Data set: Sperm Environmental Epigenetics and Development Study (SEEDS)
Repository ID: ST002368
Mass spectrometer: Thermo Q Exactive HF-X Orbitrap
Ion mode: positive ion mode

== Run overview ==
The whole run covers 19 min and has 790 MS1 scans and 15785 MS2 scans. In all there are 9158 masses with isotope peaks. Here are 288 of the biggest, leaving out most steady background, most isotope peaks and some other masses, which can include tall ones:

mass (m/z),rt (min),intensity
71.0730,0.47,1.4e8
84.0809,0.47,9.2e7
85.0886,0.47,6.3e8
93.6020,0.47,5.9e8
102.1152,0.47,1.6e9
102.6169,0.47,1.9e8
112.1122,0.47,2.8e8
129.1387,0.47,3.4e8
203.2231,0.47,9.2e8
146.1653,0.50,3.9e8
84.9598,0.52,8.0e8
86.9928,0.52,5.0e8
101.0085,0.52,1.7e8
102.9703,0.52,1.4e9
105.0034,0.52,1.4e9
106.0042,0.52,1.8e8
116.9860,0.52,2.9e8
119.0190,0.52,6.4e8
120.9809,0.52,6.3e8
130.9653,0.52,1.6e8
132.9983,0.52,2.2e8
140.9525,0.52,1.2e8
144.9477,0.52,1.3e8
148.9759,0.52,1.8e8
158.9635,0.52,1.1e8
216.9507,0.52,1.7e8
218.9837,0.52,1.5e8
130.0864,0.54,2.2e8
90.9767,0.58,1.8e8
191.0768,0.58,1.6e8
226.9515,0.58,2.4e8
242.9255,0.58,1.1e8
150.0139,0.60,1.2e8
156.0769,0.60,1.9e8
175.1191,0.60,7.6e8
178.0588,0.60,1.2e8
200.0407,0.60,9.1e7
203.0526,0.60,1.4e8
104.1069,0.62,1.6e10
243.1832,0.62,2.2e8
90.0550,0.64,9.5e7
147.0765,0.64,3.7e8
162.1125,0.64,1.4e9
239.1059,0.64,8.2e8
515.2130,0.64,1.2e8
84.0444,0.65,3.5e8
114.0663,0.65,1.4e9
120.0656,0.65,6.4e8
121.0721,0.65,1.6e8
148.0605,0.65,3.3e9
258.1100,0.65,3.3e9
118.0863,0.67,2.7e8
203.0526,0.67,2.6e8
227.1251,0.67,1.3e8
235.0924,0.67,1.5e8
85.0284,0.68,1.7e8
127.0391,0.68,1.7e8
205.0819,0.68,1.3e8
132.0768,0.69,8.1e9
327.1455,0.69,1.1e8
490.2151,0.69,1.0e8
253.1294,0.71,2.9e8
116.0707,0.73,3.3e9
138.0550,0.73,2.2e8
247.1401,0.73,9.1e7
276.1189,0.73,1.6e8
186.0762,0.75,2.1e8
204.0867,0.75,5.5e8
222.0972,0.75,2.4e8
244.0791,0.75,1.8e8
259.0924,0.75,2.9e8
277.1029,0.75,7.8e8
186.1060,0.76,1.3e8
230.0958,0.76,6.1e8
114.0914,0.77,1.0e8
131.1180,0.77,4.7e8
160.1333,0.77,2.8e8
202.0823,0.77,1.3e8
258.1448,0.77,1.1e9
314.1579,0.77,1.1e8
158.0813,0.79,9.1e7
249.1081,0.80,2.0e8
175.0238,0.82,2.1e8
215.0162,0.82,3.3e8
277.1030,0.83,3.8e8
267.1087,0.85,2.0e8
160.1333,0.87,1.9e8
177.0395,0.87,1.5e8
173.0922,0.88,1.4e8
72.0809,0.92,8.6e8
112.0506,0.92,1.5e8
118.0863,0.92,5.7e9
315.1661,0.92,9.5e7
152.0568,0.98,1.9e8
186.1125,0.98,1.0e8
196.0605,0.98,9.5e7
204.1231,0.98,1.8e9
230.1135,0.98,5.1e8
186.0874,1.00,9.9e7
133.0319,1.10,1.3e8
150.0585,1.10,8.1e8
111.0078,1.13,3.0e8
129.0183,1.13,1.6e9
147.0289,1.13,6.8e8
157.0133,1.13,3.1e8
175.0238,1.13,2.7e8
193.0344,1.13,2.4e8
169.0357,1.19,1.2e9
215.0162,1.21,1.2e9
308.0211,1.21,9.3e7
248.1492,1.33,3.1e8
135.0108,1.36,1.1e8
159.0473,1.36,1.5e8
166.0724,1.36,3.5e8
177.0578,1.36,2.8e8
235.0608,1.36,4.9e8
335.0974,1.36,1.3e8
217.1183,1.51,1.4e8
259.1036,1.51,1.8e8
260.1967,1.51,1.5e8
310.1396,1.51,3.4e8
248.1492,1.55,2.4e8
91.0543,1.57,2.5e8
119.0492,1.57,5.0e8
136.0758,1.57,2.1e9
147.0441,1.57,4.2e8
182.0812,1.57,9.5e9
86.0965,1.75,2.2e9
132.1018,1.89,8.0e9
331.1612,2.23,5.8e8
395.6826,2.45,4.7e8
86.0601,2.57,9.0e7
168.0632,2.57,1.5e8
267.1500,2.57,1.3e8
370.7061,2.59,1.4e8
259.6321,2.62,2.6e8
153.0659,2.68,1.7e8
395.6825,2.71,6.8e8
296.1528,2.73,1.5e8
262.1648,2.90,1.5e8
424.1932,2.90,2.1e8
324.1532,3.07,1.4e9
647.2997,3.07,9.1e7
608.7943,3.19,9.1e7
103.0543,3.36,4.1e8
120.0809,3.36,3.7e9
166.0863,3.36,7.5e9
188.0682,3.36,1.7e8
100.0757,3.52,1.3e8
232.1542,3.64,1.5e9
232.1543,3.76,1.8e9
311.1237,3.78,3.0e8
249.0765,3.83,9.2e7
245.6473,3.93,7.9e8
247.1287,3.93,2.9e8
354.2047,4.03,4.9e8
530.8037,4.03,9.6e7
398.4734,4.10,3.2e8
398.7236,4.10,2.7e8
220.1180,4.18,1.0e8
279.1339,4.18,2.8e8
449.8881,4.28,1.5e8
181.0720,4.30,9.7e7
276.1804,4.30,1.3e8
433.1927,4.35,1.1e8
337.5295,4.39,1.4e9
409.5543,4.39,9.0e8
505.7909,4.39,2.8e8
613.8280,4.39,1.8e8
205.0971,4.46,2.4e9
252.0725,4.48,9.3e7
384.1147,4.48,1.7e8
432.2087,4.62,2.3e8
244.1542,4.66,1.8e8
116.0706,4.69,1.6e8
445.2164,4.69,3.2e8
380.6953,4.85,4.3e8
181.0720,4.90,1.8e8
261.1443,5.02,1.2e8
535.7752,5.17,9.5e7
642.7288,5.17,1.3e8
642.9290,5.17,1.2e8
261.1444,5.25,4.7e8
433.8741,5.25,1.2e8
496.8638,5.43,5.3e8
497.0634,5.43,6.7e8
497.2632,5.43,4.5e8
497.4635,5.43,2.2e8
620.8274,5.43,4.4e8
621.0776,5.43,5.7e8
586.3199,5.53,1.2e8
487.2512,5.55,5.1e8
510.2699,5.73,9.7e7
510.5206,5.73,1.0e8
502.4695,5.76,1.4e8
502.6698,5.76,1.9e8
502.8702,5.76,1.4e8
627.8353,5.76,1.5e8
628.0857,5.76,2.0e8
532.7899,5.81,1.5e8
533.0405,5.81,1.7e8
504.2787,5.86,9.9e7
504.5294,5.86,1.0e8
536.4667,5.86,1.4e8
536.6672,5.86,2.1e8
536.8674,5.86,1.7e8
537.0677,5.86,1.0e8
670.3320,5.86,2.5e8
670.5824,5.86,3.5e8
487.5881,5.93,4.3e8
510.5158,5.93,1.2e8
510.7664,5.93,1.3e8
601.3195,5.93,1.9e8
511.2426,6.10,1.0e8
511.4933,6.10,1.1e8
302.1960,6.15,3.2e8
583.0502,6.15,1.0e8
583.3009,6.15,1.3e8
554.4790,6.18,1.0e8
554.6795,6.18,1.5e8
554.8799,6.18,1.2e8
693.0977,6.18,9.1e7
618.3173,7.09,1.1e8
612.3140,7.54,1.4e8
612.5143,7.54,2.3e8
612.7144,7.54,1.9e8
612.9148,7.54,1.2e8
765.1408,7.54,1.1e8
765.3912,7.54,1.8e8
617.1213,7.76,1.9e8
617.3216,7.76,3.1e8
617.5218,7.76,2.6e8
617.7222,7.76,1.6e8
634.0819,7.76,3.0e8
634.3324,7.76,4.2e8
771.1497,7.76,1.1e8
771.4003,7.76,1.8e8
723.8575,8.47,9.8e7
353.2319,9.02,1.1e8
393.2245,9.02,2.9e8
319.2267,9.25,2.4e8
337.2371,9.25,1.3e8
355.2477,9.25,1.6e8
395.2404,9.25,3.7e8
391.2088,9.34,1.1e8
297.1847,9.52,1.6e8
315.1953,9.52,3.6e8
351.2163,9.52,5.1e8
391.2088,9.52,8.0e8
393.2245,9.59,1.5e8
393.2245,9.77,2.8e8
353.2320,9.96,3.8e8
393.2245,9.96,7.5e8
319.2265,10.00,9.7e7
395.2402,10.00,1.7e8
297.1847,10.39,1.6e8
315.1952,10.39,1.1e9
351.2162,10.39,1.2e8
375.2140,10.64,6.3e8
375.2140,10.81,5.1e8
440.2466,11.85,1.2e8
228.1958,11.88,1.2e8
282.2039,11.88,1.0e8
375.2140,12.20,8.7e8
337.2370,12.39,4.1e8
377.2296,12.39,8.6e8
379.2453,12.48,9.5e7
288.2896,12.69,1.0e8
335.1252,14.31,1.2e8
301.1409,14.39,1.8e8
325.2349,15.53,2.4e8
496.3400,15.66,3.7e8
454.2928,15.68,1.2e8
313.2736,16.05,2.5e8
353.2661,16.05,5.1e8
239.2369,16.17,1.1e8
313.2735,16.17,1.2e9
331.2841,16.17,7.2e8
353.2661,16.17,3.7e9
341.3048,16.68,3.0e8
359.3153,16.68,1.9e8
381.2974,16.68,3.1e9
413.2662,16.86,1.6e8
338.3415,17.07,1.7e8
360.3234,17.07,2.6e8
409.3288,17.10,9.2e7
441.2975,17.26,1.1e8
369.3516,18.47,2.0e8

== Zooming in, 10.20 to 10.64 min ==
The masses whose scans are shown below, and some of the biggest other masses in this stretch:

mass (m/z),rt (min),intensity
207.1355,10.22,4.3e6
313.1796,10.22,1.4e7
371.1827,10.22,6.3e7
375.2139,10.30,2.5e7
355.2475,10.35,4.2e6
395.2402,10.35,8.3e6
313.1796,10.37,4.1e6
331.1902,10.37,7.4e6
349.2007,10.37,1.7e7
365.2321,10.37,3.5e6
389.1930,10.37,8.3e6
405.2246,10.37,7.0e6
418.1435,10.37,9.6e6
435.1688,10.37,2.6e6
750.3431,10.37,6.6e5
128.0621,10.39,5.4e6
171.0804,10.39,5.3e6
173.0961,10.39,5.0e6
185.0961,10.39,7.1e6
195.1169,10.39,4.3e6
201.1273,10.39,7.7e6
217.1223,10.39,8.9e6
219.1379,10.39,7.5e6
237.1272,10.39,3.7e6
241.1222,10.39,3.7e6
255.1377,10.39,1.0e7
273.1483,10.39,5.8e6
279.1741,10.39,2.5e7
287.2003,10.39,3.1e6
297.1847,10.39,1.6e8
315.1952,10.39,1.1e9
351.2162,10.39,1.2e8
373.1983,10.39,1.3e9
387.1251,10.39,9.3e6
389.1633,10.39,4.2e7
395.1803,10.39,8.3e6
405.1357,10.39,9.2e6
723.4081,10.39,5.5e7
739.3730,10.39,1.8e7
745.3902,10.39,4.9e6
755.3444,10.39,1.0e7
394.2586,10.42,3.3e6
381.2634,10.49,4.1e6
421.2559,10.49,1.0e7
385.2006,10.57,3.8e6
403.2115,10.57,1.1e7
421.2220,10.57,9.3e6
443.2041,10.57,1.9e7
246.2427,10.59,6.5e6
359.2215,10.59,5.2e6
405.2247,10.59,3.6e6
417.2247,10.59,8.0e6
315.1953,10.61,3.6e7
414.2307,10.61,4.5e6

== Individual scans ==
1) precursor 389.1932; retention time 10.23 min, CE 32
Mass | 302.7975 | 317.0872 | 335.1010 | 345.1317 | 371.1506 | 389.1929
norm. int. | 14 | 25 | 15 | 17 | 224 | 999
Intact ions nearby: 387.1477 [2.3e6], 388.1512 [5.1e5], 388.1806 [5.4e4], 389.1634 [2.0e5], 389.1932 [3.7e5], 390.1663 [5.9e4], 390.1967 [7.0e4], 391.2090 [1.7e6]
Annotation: Ion formula probably C20H30NaO6+.

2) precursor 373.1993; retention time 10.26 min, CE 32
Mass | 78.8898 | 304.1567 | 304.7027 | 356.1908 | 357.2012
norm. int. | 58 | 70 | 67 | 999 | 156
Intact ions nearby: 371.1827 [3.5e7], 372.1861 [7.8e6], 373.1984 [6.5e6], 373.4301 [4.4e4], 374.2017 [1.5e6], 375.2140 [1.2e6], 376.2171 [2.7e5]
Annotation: The ion is C20H30NaO5+. This scan alone may not settle the call. Some main peaks are unassigned, so the spectrum may be mixed.

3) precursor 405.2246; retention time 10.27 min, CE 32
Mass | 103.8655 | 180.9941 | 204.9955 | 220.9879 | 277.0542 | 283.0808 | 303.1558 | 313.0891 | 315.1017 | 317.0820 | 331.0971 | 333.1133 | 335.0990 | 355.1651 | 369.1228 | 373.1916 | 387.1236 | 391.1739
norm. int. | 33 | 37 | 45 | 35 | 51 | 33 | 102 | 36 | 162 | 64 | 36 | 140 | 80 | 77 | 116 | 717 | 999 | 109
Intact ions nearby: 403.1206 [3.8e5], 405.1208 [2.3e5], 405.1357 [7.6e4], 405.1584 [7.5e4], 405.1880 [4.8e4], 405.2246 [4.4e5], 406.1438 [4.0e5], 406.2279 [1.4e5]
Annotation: The ion is C21H34NaO6+. This scan alone may not settle the call. Some main peaks are unassigned, so the spectrum may be mixed.

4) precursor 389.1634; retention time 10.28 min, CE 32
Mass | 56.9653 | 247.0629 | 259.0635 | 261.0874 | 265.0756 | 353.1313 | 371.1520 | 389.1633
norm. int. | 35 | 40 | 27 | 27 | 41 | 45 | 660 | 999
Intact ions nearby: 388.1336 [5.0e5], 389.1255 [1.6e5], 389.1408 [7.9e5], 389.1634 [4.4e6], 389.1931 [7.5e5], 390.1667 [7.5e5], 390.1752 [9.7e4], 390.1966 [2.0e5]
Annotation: Likely metal adduct ion.

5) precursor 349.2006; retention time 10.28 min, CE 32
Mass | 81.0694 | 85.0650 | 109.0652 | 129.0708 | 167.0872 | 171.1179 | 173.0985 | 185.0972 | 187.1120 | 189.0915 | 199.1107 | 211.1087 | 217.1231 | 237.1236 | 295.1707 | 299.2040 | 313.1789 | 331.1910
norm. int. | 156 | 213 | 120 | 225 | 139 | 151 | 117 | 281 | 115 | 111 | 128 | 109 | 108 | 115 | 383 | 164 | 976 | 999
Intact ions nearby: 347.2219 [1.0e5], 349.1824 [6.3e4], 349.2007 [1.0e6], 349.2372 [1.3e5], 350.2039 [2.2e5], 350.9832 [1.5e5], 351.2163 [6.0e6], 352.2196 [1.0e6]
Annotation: C20H29O5+; most likely C20H28O5 as [M+H]+. No structure assigned.
Annotated peaks: 81.0694 C6H9+ | 85.0650 C5H9O+ | 109.0652 C7H9O+ | 129.0708 C10H9+ | 171.1179 C13H15+ (loss of C7H14O5) | 185.0972 C13H13O+ (loss of C7H16O4) | 187.1120 C13H15O+ (loss of C7H14O4) | 189.0915 C12H13O2+ (loss of C8H16O3) | 217.1231 C14H17O2+ (loss of C6H12O3) | 313.1789 C20H25O3+ (loss of 2 H2O) | 331.1910 C20H27O4+ (loss of H2O)

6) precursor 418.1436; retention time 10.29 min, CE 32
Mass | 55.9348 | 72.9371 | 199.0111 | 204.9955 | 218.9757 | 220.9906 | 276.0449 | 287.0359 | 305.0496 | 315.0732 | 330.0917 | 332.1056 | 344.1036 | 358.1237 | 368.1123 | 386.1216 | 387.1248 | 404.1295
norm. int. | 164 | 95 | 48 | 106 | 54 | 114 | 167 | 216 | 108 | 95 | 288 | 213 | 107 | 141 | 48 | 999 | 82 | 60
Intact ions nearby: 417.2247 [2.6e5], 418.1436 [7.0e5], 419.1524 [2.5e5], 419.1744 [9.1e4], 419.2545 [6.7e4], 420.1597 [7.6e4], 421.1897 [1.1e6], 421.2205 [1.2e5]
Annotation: Probably not a sample metabolite as such: iron adduct ion, FeC18H33NO4Cl+.

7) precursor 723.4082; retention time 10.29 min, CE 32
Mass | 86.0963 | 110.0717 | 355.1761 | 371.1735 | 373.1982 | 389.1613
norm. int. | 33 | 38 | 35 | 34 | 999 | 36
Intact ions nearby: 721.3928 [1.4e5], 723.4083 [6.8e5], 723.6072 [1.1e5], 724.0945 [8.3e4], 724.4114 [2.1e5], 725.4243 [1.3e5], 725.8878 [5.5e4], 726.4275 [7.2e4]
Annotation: Appears at about the same time as scan 2, and the two masses fit one molecule, C20H30O5, as [M+Na]+ there and [2M+Na]+ here. So this ion is probably C40H60NaO10+.
Annotated peaks: 373.1982 C20H30NaO5+

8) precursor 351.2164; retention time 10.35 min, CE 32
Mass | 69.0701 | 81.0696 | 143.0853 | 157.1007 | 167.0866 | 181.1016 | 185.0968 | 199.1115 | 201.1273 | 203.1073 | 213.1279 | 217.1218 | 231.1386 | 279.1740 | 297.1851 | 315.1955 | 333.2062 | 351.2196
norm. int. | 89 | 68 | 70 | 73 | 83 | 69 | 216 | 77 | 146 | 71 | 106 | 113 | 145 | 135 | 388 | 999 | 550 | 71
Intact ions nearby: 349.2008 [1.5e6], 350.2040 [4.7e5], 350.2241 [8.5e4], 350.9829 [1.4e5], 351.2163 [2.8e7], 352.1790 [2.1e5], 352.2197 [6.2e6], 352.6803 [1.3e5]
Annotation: Elutes with scan 2, and together they fit one molecule, C20H30O5, as [M+Na]+ there and [M+H]+ here. The ion is then C20H31O5+.
Annotated peaks: 69.0701 C5H9+ | 81.0696 C6H9+ | 143.0853 C11H11+ | 157.1007 C12H13+ (loss of C8H18O5) | 167.0866 C13H11+ | 181.1016 C14H13+ | 185.0968 C13H13O+ | 201.1273 C14H17O+ (loss of C6H14O4) | 203.1073 C13H15O2+ (loss of C7H16O3) | 217.1218 C14H17O2+ (loss of C6H14O3) | 231.1386 C15H19O2+ (loss of C5H12O3) | 279.1740 C20H23O+ | 297.1851 C20H25O2+ (loss of 3 H2O) | 315.1955 C20H27O3+ (loss of 2 H2O) | 333.2062 C20H29O4+ (loss of H2O) | 351.2196 C20H31O5+ (precursor)

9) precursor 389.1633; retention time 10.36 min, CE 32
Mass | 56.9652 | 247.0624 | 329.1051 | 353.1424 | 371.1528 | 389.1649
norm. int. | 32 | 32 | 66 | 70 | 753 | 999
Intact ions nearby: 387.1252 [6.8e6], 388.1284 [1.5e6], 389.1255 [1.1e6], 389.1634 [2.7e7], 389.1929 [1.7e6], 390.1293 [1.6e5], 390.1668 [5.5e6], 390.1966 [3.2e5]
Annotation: Likely metal adduct ion.

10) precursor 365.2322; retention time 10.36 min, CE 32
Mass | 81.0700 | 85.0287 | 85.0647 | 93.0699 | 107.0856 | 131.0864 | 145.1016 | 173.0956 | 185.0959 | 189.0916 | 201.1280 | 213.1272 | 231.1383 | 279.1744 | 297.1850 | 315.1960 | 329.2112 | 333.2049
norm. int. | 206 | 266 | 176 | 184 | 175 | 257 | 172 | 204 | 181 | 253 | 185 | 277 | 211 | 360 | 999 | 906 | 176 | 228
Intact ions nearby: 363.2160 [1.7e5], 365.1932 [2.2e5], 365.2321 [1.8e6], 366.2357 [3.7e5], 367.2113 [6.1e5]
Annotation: The ion is C21H33O5+.
Annotated peaks: 81.0700 C6H9+ | 85.0287 C4H5O2+ | 85.0647 C5H9O+ | 93.0699 C7H9+ | 107.0856 C8H11+ | 131.0864 C10H11+ | 145.1016 C11H13+ | 173.0956 C12H13O+ (loss of C9H20O4) | 185.0959 C13H13O+ | 189.0916 C12H13O2+ (loss of C9H20O3) | 201.1280 C14H17O+ (loss of C7H16O4) | 231.1383 C15H19O2+ (loss of C6H14O3) | 279.1744 C20H23O+ | 297.1850 C20H25O2+ | 315.1960 C20H27O3+ | 329.2112 C21H29O3+ (loss of 2 H2O)

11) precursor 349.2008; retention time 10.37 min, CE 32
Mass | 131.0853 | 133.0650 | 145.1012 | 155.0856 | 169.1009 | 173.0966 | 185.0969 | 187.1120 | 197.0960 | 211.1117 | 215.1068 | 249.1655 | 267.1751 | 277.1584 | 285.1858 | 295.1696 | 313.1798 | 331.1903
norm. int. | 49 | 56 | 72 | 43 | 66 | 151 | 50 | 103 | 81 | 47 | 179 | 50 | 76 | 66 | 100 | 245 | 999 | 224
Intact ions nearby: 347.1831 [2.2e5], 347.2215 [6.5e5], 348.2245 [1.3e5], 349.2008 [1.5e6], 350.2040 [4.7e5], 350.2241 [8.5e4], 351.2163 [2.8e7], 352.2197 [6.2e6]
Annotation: C20H29O5+; most likely C20H28O5 as [M+H]+. No structure assigned.
Annotated peaks: 131.0853 C10H11+ | 133.0650 C9H9O+ | 145.1012 C11H13+ | 155.0856 C12H11+ (loss of C8H18O5) | 169.1009 C13H13+ (loss of C7H16O5) | 173.0966 C12H13O+ (loss of C8H16O4) | 185.0969 C13H13O+ (loss of C7H16O4) | 187.1120 C13H15O+ (loss of C7H14O4) | 215.1068 C14H15O2+ (loss of C6H14O3) | 267.1751 C19H23O+ | 277.1584 C20H21O+ | 285.1858 C19H25O2+ (loss of CH2O2 + H2O) | 295.1696 C20H23O2+ (loss of 3 H2O) | 313.1798 C20H25O3+ (loss of 2 H2O) | 331.1903 C20H27O4+ (loss of H2O)

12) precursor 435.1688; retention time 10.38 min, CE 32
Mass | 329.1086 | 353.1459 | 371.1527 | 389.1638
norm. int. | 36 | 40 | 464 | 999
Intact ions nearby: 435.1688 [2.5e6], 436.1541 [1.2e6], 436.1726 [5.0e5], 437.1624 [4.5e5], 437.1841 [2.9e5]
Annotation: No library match. No formula scored well. Precursor loses CH2O2 to 389.1638, CH2O2 + H2O to 371.1527.

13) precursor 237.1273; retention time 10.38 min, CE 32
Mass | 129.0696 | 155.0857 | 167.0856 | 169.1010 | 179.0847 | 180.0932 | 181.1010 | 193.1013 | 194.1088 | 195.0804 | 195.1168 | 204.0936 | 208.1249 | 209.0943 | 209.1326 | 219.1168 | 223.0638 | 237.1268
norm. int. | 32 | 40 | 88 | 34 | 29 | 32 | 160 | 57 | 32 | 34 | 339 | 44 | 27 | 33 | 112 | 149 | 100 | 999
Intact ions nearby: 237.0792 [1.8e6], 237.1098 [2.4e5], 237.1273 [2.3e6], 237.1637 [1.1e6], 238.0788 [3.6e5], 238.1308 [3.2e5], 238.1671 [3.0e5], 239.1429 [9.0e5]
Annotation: The ion is C17H17O+.
Annotated peaks: 129.0696 C10H9+ (loss of C7H8O) | 155.0857 C12H11+ (loss of C5H6O) | 167.0856 C13H11+ (loss of C4H6O) | 169.1010 C13H13+ (loss of C4H4O) | 179.0847 C14H11+ (loss of C3H6O) | 181.1010 C14H13+ (loss of C3H4O) | 193.1013 C15H13+ (loss of C2H4O) | 195.0804 C14H11O+ (loss of C3H6) | 195.1168 C15H15+ (loss of C2H2O) | 204.0936 C16H12+• | 209.1326 C16H17+ (loss of CO) | 219.1168 C17H15+ (loss of H2O) | 237.1268 C17H17O+ (precursor)

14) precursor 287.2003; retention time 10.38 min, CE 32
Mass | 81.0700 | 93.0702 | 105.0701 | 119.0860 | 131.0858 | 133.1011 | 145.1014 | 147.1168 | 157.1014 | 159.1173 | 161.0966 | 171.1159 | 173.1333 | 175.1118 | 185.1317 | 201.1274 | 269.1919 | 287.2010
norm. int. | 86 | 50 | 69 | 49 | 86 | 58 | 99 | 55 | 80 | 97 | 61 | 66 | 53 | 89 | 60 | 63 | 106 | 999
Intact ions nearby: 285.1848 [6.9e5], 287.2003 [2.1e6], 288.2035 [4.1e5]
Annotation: The ion is C19H27O2+.
Annotated peaks: 81.0700 C6H9+ | 93.0702 C7H9+ (loss of C12H18O2) | 105.0701 C8H9+ (loss of C11H18O2) | 119.0860 C9H11+ (loss of C10H16O2) | 131.0858 C10H11+ (loss of C9H16O2) | 133.1011 C10H13+ (loss of C9H14O2) | 145.1014 C11H13+ (loss of C8H14O2) | 147.1168 C11H15+ (loss of C8H12O2) | 157.1014 C12H13+ (loss of C7H14O2) | 159.1173 C12H15+ (loss of C7H12O2) | 161.0966 C11H13O+ (loss of C8H14O) | 173.1333 C13H17+ (loss of C6H10O2) | 175.1118 C12H15O+ (loss of C7H12O) | 185.1317 C14H17+ (loss of C5H10O2) | 201.1274 C14H17O+ (loss of C5H10O) | 287.2010 C19H27O2+ (precursor)

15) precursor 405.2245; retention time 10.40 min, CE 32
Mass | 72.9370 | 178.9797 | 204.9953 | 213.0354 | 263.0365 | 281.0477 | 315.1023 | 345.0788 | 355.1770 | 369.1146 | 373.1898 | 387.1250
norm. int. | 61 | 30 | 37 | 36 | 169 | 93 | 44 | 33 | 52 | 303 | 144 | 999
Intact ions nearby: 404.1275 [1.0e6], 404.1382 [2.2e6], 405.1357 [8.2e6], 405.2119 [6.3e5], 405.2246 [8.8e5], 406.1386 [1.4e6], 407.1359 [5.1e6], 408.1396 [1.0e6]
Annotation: The ion is C21H34NaO6+. This scan alone may not settle the call. Some main peaks are unassigned, so the spectrum may be mixed. The spectrum may be mixed.

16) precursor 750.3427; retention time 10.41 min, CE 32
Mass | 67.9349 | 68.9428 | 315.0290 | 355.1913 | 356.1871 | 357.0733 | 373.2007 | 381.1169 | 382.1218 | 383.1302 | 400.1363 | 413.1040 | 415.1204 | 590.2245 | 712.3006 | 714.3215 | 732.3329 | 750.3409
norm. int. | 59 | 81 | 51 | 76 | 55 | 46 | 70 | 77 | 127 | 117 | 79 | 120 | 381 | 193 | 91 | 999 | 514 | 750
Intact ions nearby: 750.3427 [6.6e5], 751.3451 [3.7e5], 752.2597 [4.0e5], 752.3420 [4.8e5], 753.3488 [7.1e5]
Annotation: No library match. Candidate ion formulas, none certain: C34H53N3NaO14+ 0.48. Precursor loses H2O to 732.3329, 2 H2O to 714.3215.

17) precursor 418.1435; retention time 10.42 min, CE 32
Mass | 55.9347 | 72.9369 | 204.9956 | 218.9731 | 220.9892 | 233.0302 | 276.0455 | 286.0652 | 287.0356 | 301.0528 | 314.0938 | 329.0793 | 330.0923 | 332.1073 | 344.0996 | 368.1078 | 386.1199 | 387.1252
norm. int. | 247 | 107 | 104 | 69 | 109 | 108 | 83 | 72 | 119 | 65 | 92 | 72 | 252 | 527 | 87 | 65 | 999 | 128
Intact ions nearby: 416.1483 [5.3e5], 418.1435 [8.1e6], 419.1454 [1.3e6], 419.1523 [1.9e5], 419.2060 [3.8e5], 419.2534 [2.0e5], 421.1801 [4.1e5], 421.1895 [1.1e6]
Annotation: Probably not a sample metabolite as such: iron adduct ion, FeC18H33NO4Cl+.

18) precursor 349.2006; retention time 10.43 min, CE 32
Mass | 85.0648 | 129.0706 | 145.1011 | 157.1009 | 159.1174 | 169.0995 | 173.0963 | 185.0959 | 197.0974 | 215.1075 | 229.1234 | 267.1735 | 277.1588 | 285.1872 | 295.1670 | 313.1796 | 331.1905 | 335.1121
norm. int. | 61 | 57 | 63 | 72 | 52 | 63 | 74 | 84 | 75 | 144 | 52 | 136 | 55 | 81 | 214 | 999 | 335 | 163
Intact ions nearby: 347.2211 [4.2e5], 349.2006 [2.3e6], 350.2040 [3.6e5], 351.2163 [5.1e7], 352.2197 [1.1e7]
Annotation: C20H29O5+; most likely C20H28O5 as [M+H]+. No structure assigned.
Annotated peaks: 85.0648 C5H9O+ | 129.0706 C10H9+ | 145.1011 C11H13+ | 157.1009 C12H13+ (loss of C8H16O5) | 159.1174 C12H15+ (loss of C8H14O5) | 173.0963 C12H13O+ (loss of C8H16O4) | 185.0959 C13H13O+ (loss of C7H16O4) | 215.1075 C14H15O2+ (loss of C6H14O3) | 229.1234 C15H17O2+ (loss of C5H12O3) | 277.1588 C20H21O+ | 313.1796 C20H25O3+ (loss of 2 H2O) | 331.1905 C20H27O4+ (loss of H2O)

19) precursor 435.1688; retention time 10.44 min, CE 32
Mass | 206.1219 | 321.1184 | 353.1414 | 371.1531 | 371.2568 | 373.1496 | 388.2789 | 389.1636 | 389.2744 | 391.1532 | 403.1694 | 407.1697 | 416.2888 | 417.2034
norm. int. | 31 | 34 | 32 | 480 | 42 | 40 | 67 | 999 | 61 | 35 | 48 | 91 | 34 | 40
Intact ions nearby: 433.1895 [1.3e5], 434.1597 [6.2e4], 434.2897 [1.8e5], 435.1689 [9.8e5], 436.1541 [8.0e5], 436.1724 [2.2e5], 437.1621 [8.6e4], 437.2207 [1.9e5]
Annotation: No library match. Candidate ion formulas, none certain: C19H31O9S+ 0.27; C21H28N2O6P+ 0.12. Precursor loses CH2O2 to 389.1636, CH2O2 + H2O to 371.1531.

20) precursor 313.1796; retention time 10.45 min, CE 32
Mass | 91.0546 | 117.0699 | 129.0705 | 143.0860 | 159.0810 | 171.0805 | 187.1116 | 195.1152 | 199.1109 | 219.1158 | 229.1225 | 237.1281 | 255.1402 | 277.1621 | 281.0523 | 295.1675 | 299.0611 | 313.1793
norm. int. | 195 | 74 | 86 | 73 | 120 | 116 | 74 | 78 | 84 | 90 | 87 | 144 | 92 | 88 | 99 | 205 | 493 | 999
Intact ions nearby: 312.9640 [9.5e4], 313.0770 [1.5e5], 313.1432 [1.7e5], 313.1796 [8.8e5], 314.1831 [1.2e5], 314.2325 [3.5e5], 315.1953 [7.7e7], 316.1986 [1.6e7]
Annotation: Comes out with scan 5, and the two masses fit one molecule, C20H28O5, as [M+H]+ there and [M+H-2H2O]+ here. Going by this scan only: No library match. No formula scored well. By mass alone: 143.0860 C11H11+, 129.0705 C10H9+, 117.0699 C9H9+, 91.0546 C7H7+.

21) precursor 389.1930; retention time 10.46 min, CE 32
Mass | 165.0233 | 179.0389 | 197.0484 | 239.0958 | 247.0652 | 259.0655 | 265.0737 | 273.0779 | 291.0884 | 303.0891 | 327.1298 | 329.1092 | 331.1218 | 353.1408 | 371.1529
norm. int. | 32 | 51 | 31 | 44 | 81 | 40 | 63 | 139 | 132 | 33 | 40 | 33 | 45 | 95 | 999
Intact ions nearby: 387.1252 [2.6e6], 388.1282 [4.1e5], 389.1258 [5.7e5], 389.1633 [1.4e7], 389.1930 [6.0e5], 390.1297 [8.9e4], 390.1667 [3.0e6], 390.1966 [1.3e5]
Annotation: Ion formula probably C20H30NaO6+. Another ion of the same compound would help confirm this. The spectrum may be mixed.

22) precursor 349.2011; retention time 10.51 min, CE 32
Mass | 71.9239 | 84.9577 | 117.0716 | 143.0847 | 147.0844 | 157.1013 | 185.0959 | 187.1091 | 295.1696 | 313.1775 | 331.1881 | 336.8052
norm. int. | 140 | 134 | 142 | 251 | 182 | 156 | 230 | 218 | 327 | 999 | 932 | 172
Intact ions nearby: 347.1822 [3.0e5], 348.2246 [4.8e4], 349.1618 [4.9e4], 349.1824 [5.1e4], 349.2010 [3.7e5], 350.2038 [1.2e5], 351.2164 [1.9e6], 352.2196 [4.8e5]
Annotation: Ion formula probably C20H29O5+.

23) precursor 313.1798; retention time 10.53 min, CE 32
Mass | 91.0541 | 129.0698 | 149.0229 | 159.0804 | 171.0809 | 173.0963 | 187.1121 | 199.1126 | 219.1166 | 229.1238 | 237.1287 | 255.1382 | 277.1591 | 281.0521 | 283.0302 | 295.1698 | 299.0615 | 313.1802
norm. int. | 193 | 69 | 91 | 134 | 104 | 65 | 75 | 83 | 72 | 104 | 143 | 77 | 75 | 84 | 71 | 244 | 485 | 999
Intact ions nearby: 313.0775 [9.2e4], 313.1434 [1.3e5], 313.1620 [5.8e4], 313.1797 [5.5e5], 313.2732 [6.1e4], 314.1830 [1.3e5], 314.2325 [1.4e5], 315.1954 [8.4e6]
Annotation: This mass peaks at the same time as that of scan 5, and the two masses fit one molecule, C20H28O5, as [M+H]+ there and [M+H-2H2O]+ here. Going by this scan only: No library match. No formula scored well. Precursor loses H2O to 295.1698, 2 H2O to 277.1591. By mass alone: 129.0698 C10H9+, 91.0541 C7H7+.

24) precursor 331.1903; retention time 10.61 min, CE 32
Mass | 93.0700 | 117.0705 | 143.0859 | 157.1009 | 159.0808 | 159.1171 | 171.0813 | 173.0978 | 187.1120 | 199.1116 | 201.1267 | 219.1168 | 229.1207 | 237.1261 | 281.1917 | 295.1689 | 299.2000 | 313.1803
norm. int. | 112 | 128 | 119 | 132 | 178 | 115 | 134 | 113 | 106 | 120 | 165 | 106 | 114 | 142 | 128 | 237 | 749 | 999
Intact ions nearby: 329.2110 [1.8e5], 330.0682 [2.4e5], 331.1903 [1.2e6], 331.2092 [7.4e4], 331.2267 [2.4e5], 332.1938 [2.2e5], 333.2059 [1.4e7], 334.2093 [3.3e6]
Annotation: This mass peaks at the same time as that of scan 5, and together they fit one molecule, C20H28O5, as [M+H]+ there and [M+H-H2O]+ here. That would make the ion C20H27O4+.
Annotated peaks: 93.0700 C7H9+ | 117.0705 C9H9+ | 143.0859 C11H11+ (loss of C9H16O4) | 157.1009 C12H13+ (loss of C8H14O4) | 159.0808 C11H11O+ (loss of C9H16O3) | 159.1171 C12H15+ (loss of C8H12O4) | 171.0813 C12H11O+ (loss of C8H16O3) | 187.1120 C13H15O+ (loss of C7H12O3) | 199.1116 C14H15O+ (loss of C6H12O3) | 201.1267 C14H17O+ (loss of C6H10O3) | 219.1168 C17H15+ | 295.1689 C20H23O2+ (loss of 2 H2O) | 313.1803 C20H25O3+ (loss of H2O)

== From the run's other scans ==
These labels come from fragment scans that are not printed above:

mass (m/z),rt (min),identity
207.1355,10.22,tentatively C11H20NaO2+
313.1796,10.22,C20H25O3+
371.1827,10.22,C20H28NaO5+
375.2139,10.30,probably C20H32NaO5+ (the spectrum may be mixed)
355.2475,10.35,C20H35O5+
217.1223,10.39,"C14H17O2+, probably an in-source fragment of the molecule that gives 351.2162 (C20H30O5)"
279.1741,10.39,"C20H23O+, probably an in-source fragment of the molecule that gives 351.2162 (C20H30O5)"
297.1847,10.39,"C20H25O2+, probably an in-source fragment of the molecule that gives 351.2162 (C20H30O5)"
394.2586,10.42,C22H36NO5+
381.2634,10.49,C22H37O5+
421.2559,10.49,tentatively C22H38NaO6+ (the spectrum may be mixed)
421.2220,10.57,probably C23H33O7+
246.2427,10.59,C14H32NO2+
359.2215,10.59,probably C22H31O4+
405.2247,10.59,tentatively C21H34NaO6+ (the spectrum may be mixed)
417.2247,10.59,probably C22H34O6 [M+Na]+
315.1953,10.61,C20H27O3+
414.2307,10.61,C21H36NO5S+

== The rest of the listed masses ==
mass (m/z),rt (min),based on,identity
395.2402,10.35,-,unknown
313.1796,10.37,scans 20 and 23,unknown
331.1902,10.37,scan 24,C20H27O4+
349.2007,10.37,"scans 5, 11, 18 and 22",probably C20H28O5 [M+H]+
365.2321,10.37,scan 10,C21H33O5+
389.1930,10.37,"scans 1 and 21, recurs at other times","tentatively C20H30NaO6+ (perhaps background, or a peak's tail)"
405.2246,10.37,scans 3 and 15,probably C21H34NaO6+ (the spectrum may be mixed)
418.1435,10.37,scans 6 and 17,probably an iron adduct ion
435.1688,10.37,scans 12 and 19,unknown
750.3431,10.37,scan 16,unknown
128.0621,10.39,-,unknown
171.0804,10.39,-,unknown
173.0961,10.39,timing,probably an in-source fragment of the molecule that gives 365.2321 (C21H33O5+)
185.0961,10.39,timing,probably an in-source fragment of the molecule that gives 351.2162 (C20H30O5)
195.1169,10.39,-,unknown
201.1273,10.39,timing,probably an in-source fragment of the molecule that gives 351.2162 (C20H30O5)
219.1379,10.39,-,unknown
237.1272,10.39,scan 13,C17H17O+
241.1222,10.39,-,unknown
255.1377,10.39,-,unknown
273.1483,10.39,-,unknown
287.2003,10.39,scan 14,C19H27O2+
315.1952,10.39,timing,probably [M+H-2H2O]+ of the molecule that gives 351.2162 (C20H30O5)
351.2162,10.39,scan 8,probably C20H30O5 [M+H]+
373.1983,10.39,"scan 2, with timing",probably [M+Na]+ of the molecule that gives 351.2162 (C20H30O5)
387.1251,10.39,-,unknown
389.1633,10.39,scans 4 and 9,probably a metal adduct ion
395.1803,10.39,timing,probably [M+2Na-H]+ of the molecule that gives 351.2162 (C20H30O5)
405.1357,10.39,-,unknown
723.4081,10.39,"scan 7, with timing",probably [2M+Na]+ of the molecule that gives 351.2162 (C20H30O5)
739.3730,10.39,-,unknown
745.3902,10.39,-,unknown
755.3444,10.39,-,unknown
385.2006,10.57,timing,probably [M+H-2H2O]+ of the molecule that gives 421.2220 (C23H32O7)
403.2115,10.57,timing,probably [M+H-H2O]+ of the molecule that gives 421.2220 (C23H32O7)
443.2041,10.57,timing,probably [M+Na]+ of the molecule that gives 421.2220 (C23H32O7)

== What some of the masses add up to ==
- At 10.39 min, 10 masses probably come from one molecule, C20H30O5: 351.2162 [M+H]+, 373.1983 [M+Na]+, 315.1952 [M+H-2H2O]+, 395.1803 [M+2Na-H]+, 723.4081 [2M+Na]+, 185.0961 fragment, 201.1273 fragment, 217.1223 fragment, 279.1741 fragment and 297.1847 fragment.
- At 10.57 min, 4 masses probably come from one molecule, C23H32O7: 421.2220 [M+H]+, 443.2041 [M+Na]+, 403.2115 [M+H-H2O]+ and 385.2006 [M+H-2H2O]+.